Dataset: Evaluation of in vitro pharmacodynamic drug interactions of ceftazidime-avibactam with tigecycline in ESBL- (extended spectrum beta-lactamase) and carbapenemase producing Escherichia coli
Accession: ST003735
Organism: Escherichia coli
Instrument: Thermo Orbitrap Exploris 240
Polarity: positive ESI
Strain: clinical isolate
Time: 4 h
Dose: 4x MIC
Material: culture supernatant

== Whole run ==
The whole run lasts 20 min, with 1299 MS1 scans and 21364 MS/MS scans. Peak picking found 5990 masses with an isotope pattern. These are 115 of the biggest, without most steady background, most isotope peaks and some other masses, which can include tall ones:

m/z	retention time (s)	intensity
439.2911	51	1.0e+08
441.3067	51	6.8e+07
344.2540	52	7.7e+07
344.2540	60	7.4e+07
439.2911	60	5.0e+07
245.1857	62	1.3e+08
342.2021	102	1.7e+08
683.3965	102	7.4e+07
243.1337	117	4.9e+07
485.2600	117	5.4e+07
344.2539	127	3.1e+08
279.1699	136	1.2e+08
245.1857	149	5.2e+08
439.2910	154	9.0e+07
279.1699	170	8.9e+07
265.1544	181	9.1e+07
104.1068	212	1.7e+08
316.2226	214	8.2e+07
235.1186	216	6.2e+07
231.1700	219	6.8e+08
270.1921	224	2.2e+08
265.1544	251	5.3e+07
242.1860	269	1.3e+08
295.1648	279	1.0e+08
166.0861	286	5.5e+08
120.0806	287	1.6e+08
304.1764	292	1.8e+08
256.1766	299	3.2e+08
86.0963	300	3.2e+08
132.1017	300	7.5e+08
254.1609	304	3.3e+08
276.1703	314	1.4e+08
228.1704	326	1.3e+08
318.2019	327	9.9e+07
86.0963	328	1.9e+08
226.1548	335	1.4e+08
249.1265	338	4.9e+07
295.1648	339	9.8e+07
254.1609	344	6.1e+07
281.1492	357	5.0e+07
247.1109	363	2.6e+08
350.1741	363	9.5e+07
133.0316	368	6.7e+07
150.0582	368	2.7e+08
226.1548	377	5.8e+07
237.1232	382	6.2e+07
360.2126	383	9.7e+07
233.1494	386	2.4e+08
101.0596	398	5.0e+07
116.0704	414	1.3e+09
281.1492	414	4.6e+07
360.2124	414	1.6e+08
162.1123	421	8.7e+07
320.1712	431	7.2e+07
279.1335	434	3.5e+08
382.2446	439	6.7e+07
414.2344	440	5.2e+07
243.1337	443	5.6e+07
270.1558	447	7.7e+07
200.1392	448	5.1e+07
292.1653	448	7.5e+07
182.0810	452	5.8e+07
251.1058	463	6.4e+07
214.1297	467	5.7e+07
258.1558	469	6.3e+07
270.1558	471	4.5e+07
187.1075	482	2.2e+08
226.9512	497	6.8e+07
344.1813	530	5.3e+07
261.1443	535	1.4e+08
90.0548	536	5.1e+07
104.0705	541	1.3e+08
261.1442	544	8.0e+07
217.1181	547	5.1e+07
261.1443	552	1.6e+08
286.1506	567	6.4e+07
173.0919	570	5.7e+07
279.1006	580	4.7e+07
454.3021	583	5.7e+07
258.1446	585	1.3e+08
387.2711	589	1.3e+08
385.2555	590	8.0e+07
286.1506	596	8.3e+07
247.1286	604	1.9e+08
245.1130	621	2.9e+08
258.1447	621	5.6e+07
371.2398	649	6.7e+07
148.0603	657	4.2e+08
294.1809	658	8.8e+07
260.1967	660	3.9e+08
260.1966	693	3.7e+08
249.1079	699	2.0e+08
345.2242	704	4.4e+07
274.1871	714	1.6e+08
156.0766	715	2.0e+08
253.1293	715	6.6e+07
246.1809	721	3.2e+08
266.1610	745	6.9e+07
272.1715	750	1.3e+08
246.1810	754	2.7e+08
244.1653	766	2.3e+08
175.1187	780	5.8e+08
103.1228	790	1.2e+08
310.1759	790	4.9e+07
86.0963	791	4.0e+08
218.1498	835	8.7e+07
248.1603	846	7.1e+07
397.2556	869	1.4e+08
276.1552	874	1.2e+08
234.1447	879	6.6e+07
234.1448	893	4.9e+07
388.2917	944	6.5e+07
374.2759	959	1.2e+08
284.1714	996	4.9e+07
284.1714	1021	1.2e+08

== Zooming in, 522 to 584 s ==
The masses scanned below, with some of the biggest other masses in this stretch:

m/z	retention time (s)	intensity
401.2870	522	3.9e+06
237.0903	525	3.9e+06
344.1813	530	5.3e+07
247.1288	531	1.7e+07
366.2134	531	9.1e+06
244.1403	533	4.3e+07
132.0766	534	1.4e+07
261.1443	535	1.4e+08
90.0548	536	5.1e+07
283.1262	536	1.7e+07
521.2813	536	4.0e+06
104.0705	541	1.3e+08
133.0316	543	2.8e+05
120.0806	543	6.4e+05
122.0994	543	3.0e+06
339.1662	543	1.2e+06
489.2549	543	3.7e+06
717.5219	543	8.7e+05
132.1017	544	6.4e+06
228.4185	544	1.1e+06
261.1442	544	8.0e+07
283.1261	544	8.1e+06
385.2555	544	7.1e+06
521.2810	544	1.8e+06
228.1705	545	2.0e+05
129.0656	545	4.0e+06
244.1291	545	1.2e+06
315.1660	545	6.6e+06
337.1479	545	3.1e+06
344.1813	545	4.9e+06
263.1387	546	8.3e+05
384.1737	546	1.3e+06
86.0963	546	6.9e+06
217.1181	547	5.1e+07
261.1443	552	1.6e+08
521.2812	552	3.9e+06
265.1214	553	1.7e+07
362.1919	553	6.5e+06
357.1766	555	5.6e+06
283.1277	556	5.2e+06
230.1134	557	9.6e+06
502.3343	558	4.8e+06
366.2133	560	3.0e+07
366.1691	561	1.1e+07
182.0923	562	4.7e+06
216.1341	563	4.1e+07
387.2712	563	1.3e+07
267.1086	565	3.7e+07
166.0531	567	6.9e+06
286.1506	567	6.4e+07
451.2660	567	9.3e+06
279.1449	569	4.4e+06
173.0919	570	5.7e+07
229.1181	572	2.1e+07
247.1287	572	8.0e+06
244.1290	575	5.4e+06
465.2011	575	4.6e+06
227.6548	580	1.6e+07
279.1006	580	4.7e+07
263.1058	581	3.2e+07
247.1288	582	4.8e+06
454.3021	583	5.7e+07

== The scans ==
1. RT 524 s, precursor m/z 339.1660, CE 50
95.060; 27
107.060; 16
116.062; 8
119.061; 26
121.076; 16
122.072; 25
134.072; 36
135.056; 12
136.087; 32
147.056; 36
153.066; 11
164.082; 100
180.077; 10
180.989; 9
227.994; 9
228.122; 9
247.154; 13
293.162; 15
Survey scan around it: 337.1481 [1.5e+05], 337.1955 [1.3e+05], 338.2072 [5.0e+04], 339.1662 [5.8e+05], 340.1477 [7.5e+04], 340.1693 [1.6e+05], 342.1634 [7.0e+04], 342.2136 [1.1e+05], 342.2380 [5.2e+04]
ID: Ion C15H23N4O5+, likely [M+H]+ of C15H22N4O5; structure open. Likely class: Carboxylic acids and derivatives.
Peak formulas, by exact mass:
  95.060 = C5H7N2+
  107.060 = C6H7N2+
  119.061 = C7H7N2+
  121.076 = C7H9N2+
  122.072 = C6H8N3+
  134.072 = C7H8N3+
  135.056 = C7H7N2O+
  136.087 = C7H10N3+
  147.056 = C8H7N2O+
  153.066 = C7H9N2O2+
  164.082 = C8H10N3O+
  180.077 = C8H10N3O2+
  293.162 = C14H21N4O3+

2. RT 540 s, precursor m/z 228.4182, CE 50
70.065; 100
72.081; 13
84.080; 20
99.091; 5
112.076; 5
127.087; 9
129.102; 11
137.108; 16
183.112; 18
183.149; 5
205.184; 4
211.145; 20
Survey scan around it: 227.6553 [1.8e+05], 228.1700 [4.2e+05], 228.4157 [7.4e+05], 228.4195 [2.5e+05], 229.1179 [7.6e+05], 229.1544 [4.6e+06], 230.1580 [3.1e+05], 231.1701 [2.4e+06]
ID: No confident match or formula.

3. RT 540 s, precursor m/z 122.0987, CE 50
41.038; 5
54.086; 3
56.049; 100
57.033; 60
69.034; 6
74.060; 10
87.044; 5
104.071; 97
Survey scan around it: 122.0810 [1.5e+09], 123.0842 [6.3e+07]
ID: No confident match or formula. The spectrum may be mixed.

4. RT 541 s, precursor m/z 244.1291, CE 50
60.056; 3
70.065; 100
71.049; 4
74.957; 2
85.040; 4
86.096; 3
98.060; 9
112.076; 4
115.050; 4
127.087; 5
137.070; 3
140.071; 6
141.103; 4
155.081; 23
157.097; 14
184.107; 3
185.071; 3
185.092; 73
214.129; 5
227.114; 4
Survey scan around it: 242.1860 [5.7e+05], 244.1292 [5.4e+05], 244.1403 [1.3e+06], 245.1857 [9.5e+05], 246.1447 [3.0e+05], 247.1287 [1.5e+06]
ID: Best ion formula, uncertain: C10H18N3O4+. The spectrum may be mixed.
Peak formulas, by exact mass:
  70.065 = C4H8N+
  71.049 = C4H7O+
  85.040 = C3H5N2O+
  98.060 = C5H8NO+
  115.050 = C4H7N2O2+
  127.087 = C6H11N2O+
  140.071 = C7H10NO2+
  155.081 = C7H11N2O2+
  157.097 = C7H13N2O2+
  185.092 = C8H13N2O3+

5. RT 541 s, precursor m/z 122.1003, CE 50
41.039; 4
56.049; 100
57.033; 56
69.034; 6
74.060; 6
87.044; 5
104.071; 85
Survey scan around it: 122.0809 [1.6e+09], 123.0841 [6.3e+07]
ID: No annotation. The spectrum may be mixed.

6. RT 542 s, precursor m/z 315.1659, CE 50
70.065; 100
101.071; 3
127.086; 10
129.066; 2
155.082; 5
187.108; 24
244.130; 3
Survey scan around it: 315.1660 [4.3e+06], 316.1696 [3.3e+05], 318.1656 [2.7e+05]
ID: Ion C13H23N4O5+, likely [M+H]+ of C13H22N4O5; structure open. Likely class: Polypeptides.
Peak formulas, by exact mass:
  70.065 = C4H8N+
  127.086 = C6H11N2O+
  155.082 = C7H11N2O2+
  187.108 = C8H15N2O3+
Chance of each structure for C13H22N4O5 [M+H]+:
  CC(N)C(=O)NCC(=O)N1CCCC1C(=O)NC(C)C(=O)O (in silico), p=0.21
  none of these, p=0.79

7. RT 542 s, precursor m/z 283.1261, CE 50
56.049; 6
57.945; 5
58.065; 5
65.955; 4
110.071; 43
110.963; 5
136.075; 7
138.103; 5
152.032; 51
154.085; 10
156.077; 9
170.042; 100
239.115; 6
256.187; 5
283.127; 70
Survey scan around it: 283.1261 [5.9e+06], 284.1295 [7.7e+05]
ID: Ion C11H20N2NaO5+, likely [M+Na]+ of C11H20N2O5; structure open. Likely class: Carboxylic acids and derivatives.
Peak formulas, by exact mass:
  56.049 = C3H6N+
  58.065 = C3H8N+
  136.075 = C8H10NO+
  152.032 = C5H7NNaO3+
  170.042 = C5H9NNaO4+
  283.127 = C11H20N2NaO5+ (precursor)

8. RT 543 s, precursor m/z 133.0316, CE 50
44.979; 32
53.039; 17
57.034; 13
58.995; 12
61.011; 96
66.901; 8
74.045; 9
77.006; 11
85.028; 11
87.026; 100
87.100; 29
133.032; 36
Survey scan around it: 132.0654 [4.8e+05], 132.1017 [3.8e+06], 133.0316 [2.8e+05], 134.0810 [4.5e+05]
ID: Composition C5H9O2S+; not identified further.
Peak formulas, by exact mass:
  44.979 = CHS+
  53.039 = C4H5+
  57.034 = C3H5O+
  58.995 = C2H3S+
  61.011 = C2H5S+
  77.006 = C2H5OS+
  85.028 = C4H5O2+
  87.026 = C4H7S+
  133.032 = C5H9O2S+ (precursor)

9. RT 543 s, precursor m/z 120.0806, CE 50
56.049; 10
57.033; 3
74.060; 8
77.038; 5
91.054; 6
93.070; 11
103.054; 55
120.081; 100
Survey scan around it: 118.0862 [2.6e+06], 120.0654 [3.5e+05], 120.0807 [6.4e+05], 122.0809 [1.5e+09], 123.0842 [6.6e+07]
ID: Composition C8H10N+; not identified further. Possibly formed in the source.
Peak formulas, by exact mass:
  56.049 = C3H6N+
  77.038 = C6H5+
  91.054 = C7H7+
  93.070 = C7H9+
  103.054 = C8H7+
  120.081 = C8H10N+ (precursor)

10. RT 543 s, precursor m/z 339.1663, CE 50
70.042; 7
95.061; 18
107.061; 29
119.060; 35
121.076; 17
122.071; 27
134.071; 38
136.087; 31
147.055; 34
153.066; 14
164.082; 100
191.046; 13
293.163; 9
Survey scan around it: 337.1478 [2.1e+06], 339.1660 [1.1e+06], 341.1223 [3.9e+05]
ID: Ion C15H23N4O5+, likely [M+H]+ of C15H22N4O5; structure open. Likely class: Carboxylic acids and derivatives.
Peak formulas, by exact mass:
  95.061 = C5H7N2+
  107.061 = C6H7N2+
  119.060 = C7H7N2+
  121.076 = C7H9N2+
  122.071 = C6H8N3+
  134.071 = C7H8N3+
  136.087 = C7H10N3+
  147.055 = C8H7N2O+
  153.066 = C7H9N2O2+
  164.082 = C8H10N3O+
  191.046 = C9H7N2O3+

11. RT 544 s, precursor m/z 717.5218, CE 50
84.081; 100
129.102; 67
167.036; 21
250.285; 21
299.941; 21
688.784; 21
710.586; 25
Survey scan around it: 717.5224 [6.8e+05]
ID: Best ion formula, uncertain: C34H69N8O8+. This scan alone may not settle the call.
Peak formulas, by exact mass:
  84.081 = C5H10N+
  129.102 = C6H13N2O+

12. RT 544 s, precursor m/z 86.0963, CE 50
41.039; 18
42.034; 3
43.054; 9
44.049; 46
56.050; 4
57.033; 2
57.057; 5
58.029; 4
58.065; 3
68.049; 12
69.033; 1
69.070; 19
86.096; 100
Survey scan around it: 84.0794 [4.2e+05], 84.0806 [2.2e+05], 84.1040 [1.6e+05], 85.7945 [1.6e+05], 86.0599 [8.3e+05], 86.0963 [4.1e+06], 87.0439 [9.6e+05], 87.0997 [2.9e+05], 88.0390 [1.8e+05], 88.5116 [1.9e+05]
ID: Composition C5H12N+; not identified further.
Peak formulas, by exact mass:
  41.039 = C3H5+
  42.034 = C2H4N+
  43.054 = C3H7+
  44.049 = C2H6N+
  56.050 = C3H6N+
  58.065 = C3H8N+
  69.070 = C5H9+
  86.096 = C5H12N+ (precursor)

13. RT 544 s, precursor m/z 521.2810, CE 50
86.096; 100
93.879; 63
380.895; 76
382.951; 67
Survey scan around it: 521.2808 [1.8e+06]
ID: Best ion formula, uncertain: C22H41N4O10+. Another ion of the same compound would help confirm this. Some main peaks are unassigned, so the spectrum may be mixed.

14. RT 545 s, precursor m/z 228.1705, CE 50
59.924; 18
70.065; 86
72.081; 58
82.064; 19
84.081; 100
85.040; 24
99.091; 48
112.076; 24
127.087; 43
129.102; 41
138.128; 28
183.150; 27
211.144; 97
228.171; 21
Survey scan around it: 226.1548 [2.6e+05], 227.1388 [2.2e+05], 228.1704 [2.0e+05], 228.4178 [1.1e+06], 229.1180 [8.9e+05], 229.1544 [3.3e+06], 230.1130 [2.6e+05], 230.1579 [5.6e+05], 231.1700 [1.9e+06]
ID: Composition C11H22N3O2+; not identified further.
Peak formulas, by exact mass:
  70.065 = C4H8N+
  72.081 = C4H10N+
  82.064 = C5H8N+
  84.081 = C5H10N+
  85.040 = C3H5N2O+
  99.091 = C5H11N2+
  112.076 = C6H10NO+
  127.087 = C6H11N2O+
  129.102 = C6H13N2O+
  138.128 = C9H16N+
  211.144 = C11H19N2O2+
  228.171 = C11H22N3O2+ (precursor)

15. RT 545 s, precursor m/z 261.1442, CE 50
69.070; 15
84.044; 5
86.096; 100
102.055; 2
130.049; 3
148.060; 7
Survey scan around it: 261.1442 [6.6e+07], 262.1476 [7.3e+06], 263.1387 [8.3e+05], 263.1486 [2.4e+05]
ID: Appears at about the same time as scan 7, and the two masses fit one molecule, C11H20N2O5, as [M+Na]+ there and [M+H]+ here. Formula C11H20N2O5, ion [M+H]+. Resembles Leu-Glu (CC(C)CC(N)C(=O)NC(CCC(=O)O)C(=O)O) but not peak for peak; possibly an isomer. Alternative with the same formula: Isoleucylglutamate (CCC(C)C(N)C(=O)NC(CCC(=O)O)C(=O)O). Compound class: Carboxylic acids and derivatives.
Peak formulas, by exact mass:
  69.070 = C5H9+
  84.044 = C4H6NO+
  86.096 = C5H12N+
  102.055 = C4H8NO2+
  130.049 = C5H8NO3+
  148.060 = C5H10NO4+

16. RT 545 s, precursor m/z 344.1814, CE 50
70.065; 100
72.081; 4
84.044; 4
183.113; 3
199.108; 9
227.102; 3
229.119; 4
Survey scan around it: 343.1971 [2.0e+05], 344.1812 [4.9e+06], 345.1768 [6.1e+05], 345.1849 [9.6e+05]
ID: Tentatively Pro-Glu-Val, CC(C)C(NC(=O)C(CCC(=O)O)NC(=O)C1CCCN1)C(=O)O or a related isomer (C15H25N3O6, [M+H]+). Likely class: Carboxylic acids and derivatives.
Peak formulas, by exact mass:
  70.065 = C4H8N+
  72.081 = C4H10N+
  199.108 = C9H15N2O3+
Chance of each structure for C15H25N3O6 [M+H]+:
  Pro-Glu-Val, CC(C)C(NC(=O)C(CCC(=O)O)NC(=O)C1CCCN1)C(=O)O, p=0.45
  none of these, p=0.55

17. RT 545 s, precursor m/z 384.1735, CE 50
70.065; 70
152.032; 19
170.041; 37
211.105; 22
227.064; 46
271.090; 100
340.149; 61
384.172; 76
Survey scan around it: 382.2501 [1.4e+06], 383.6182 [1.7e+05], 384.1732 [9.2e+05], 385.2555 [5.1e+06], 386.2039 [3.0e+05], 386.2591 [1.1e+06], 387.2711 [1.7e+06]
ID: Tentatively Thr-Ile-Glu, CCC(C)C(NC(=O)C(N)C(C)O)C(=O)NC(CCC(=O)O)C(=O)O or a related isomer (C15H27N3O7, [M+Na]+).
Peak formulas, by exact mass:
  70.065 = C4H8N+
  152.032 = C5H7NNaO3+
  211.105 = C8H16N2NaO3+
  227.064 = C7H12N2NaO5+
  271.090 = C9H16N2NaO6+
  340.149 = C13H23N3NaO6+
  384.172 = C15H27N3NaO7+ (precursor)

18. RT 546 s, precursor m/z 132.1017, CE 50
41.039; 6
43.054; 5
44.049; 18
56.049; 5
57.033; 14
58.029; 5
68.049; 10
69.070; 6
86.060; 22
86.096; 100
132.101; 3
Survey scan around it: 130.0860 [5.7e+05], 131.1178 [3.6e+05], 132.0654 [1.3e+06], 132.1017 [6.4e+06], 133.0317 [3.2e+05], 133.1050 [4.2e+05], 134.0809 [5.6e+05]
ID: Tentative: Leucine (C6H13NO2, [M+H]+), CC(C)CC(N)C(=O)O, or a close isomer. Could also be Norleucine (CCCCC(N)C(=O)O). Compound class: Organic acids and derivatives / Carboxylic acids and derivatives.
Peak formulas, by exact mass:
  41.039 = C3H5+
  43.054 = C3H7+
  44.049 = C2H6N+
  69.070 = C5H9+
  86.096 = C5H12N+
  132.101 = C6H14NO2+ (precursor)

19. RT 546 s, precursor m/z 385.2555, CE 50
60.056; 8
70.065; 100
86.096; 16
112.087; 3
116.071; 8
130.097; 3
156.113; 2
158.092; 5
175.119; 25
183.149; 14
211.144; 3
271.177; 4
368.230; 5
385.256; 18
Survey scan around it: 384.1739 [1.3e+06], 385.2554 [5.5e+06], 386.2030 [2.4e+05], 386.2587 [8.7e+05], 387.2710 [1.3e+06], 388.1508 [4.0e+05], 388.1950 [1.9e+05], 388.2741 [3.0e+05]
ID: Ion C17H33N6O4+, likely [M+H]+ of C17H32N6O4; structure open. Likely class: Polypeptides.
Peak formulas, by exact mass:
  70.065 = C4H8N+
  86.096 = C5H12N+
  116.071 = C5H10NO2+
  158.092 = C6H12N3O2+
  175.119 = C6H15N4O2+
  183.149 = C10H19N2O+
  368.230 = C17H30N5O4+
  385.256 = C17H33N6O4+ (precursor)
Chance of each structure for C17H32N6O4 [M+H]+:
  prolylisoleucylarginine, CCC(C)C(NC(=O)C1CCCN1)C(=O)NC(CCCN=C(N)N)C(=O)O, p=0.34
  Pro-Leu-Arg, CC(C)CC(NC(=O)C1CCCN1)C(=O)NC(CCCN=C(N)N)C(=O)O, p=0.05
  none of these, p=0.61

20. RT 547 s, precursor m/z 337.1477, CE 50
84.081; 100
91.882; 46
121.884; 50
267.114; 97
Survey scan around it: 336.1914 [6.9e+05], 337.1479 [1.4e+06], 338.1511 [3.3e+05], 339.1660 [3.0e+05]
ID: Comes out with scan 6, and the two masses fit one molecule, C13H22N4O5, as [M+H]+ there and [M+Na]+ here. The ion is then C13H22N4NaO5+.

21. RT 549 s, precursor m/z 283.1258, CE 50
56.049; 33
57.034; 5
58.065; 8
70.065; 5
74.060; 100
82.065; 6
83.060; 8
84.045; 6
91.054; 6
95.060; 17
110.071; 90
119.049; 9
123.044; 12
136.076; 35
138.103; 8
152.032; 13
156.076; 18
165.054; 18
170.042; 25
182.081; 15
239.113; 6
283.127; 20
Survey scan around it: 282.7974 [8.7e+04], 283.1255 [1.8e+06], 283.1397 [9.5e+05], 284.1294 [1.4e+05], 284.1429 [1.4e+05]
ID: Elutes with scan 15, and the two masses fit one molecule, C11H20N2O5, as [M+H]+ there and [M+Na]+ here. The ion is then C11H20N2NaO5+.
Peak formulas, by exact mass:
  56.049 = C3H6N+
  57.034 = C3H5O+
  58.065 = C3H8N+
  70.065 = C4H8N+
  74.060 = C3H8NO+
  82.065 = C5H8N+
  83.060 = C4H7N2+
  84.045 = C4H6NO+
  91.054 = C7H7+
  95.060 = C5H7N2+
  119.049 = C8H7O+
  123.044 = C7H7O2+
  136.076 = C8H10NO+
  152.032 = C5H7NNaO3+
  165.054 = C9H9O3+
  170.042 = C5H9NNaO4+
  182.081 = C9H12NO3+
  283.127 = C11H20N2NaO5+ (precursor)

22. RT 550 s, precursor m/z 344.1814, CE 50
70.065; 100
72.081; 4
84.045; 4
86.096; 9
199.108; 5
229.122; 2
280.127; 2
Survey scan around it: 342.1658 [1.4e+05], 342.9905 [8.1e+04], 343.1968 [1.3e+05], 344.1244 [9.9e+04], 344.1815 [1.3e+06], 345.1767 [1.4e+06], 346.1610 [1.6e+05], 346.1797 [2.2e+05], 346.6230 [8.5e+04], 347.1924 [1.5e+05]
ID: Tentatively Pro-Glu-Val, CC(C)C(NC(=O)C(CCC(=O)O)NC(=O)C1CCCN1)C(=O)O or a related isomer (C15H25N3O6, [M+H]+).
Peak formulas, by exact mass:
  70.065 = C4H8N+
  72.081 = C4H10N+
  86.096 = C5H12N+
  199.108 = C9H15N2O3+
Chance of each structure for C15H25N3O6 [M+H]+:
  Pro-Glu-Val, CC(C)C(NC(=O)C(CCC(=O)O)NC(=O)C1CCCN1)C(=O)O, p=0.44
  none of these, p=0.56

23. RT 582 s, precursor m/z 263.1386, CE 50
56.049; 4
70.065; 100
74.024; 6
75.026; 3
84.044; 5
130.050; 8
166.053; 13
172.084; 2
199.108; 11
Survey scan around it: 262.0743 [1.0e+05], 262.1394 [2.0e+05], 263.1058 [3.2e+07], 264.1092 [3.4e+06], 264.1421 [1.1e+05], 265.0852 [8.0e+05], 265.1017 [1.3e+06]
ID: Best ion formula, uncertain: C14H19N2O3+. Possibly formed in the source. The spectrum may be mixed.
Peak formulas, by exact mass:
  70.065 = C4H8N+
  74.024 = C2H4NO2+
  84.044 = C4H6NO+
  130.050 = C5H8NO3+
  166.053 = C11H6N2+•
  199.108 = C9H15N2O3+

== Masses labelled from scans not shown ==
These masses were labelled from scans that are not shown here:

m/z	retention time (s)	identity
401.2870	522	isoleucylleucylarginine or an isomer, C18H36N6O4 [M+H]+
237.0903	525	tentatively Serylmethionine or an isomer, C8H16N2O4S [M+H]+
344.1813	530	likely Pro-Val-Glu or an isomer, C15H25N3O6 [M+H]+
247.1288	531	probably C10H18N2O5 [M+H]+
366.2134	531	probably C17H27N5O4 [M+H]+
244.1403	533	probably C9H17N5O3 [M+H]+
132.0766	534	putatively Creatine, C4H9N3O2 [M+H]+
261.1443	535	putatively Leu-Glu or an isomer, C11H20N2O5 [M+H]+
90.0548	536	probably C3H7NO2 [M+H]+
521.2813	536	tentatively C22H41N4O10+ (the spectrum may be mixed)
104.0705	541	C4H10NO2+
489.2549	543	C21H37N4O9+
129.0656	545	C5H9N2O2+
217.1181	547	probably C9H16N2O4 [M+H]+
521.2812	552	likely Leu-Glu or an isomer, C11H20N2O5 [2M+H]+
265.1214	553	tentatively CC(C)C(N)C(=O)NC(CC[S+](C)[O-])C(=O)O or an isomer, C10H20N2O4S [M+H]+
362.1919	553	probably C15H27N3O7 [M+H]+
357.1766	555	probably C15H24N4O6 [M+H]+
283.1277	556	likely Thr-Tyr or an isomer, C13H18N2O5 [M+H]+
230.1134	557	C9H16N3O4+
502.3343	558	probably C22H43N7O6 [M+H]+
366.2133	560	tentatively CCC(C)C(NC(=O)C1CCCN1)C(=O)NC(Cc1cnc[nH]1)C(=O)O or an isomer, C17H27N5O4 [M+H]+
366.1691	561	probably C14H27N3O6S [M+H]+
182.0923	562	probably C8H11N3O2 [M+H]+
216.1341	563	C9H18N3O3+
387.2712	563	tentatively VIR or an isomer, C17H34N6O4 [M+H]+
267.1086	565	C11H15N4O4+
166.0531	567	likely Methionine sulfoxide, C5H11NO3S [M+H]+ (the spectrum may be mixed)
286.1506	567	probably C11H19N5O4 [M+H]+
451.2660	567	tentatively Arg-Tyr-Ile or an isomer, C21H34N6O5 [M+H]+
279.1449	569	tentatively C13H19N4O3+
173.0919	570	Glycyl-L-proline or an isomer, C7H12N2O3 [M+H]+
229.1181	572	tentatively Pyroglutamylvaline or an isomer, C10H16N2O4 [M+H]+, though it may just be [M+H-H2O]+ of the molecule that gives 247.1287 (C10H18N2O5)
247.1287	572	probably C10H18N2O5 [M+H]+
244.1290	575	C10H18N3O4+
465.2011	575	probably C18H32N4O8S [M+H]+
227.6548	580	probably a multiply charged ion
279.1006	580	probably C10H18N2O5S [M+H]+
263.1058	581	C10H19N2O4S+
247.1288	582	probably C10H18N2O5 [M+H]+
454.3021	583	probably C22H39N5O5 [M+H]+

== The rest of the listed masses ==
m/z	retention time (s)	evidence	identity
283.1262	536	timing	probably [M+Na]+ of the molecule that gives 261.1443 (putatively Leu-Glu or an isomer)
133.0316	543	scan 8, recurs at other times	C5H9O2S+ (perhaps background, or a peak's tail)
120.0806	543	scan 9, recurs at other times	C8H10N+ (perhaps background, or a peak's tail)
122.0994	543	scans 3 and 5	not assigned
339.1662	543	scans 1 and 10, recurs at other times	probably C15H22N4O5 [M+H]+ (perhaps background, or a peak's tail)
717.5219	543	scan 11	tentatively C34H69N8O8+
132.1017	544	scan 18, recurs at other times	tentatively Leucine or an isomer, C6H13NO2 [M+H]+ (perhaps background, or a peak's tail)
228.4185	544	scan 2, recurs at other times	not assigned (perhaps background, or a peak's tail)
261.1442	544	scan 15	tentatively Leu-Glu or an isomer, C11H20N2O5 [M+H]+
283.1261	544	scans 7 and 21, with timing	probably [M+Na]+ of the molecule that gives 261.1442 (tentatively Leu-Glu or an isomer)
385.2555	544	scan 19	probably C17H32N6O4 [M+H]+
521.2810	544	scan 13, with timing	probably [2M+H]+ of the molecule that gives 261.1442 (tentatively Leu-Glu or an isomer)
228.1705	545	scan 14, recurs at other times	C11H22N3O2+ (perhaps background, or a peak's tail)
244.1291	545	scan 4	tentatively C10H18N3O4+ (the spectrum may be mixed)
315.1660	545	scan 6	probably C13H22N4O5 [M+H]+
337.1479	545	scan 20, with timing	probably [M+Na]+ of the molecule that gives 315.1660 (C13H22N4O5)
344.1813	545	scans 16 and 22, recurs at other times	tentatively Pro-Glu-Val or an isomer, C15H25N3O6 [M+H]+ (perhaps background, or a peak's tail)
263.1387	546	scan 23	tentatively C14H19N2O3+ (the spectrum may be mixed)
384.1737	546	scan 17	tentatively Thr-Ile-Glu or an isomer, C15H27N3O7 [M+Na]+
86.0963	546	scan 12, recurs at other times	C5H12N+ (perhaps background, or a peak's tail)
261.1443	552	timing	probably [M+H]+ of the molecule that gives 521.2812 (likely Leu-Glu or an isomer)

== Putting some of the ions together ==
- At 535 s, 2 masses probably come from one molecule, putatively Leu-Glu or an isomer (C11H20N2O5): 261.1443 [M+H]+ and 283.1262 [M+Na]+.
- At 544 s, 3 masses probably come from one molecule, tentatively Leu-Glu or an isomer (C11H20N2O5): 261.1442 [M+H]+, 283.1261 [M+Na]+ and 521.2810 [2M+H]+.
- At 545 s, 2 masses probably come from one molecule, C13H22N4O5: 315.1660 [M+H]+ and 337.1479 [M+Na]+.
- At 552 s, 2 masses probably come from one molecule, likely Leu-Glu or an isomer (C11H20N2O5): 521.2812 [2M+H]+ and 261.1443 [M+H]+.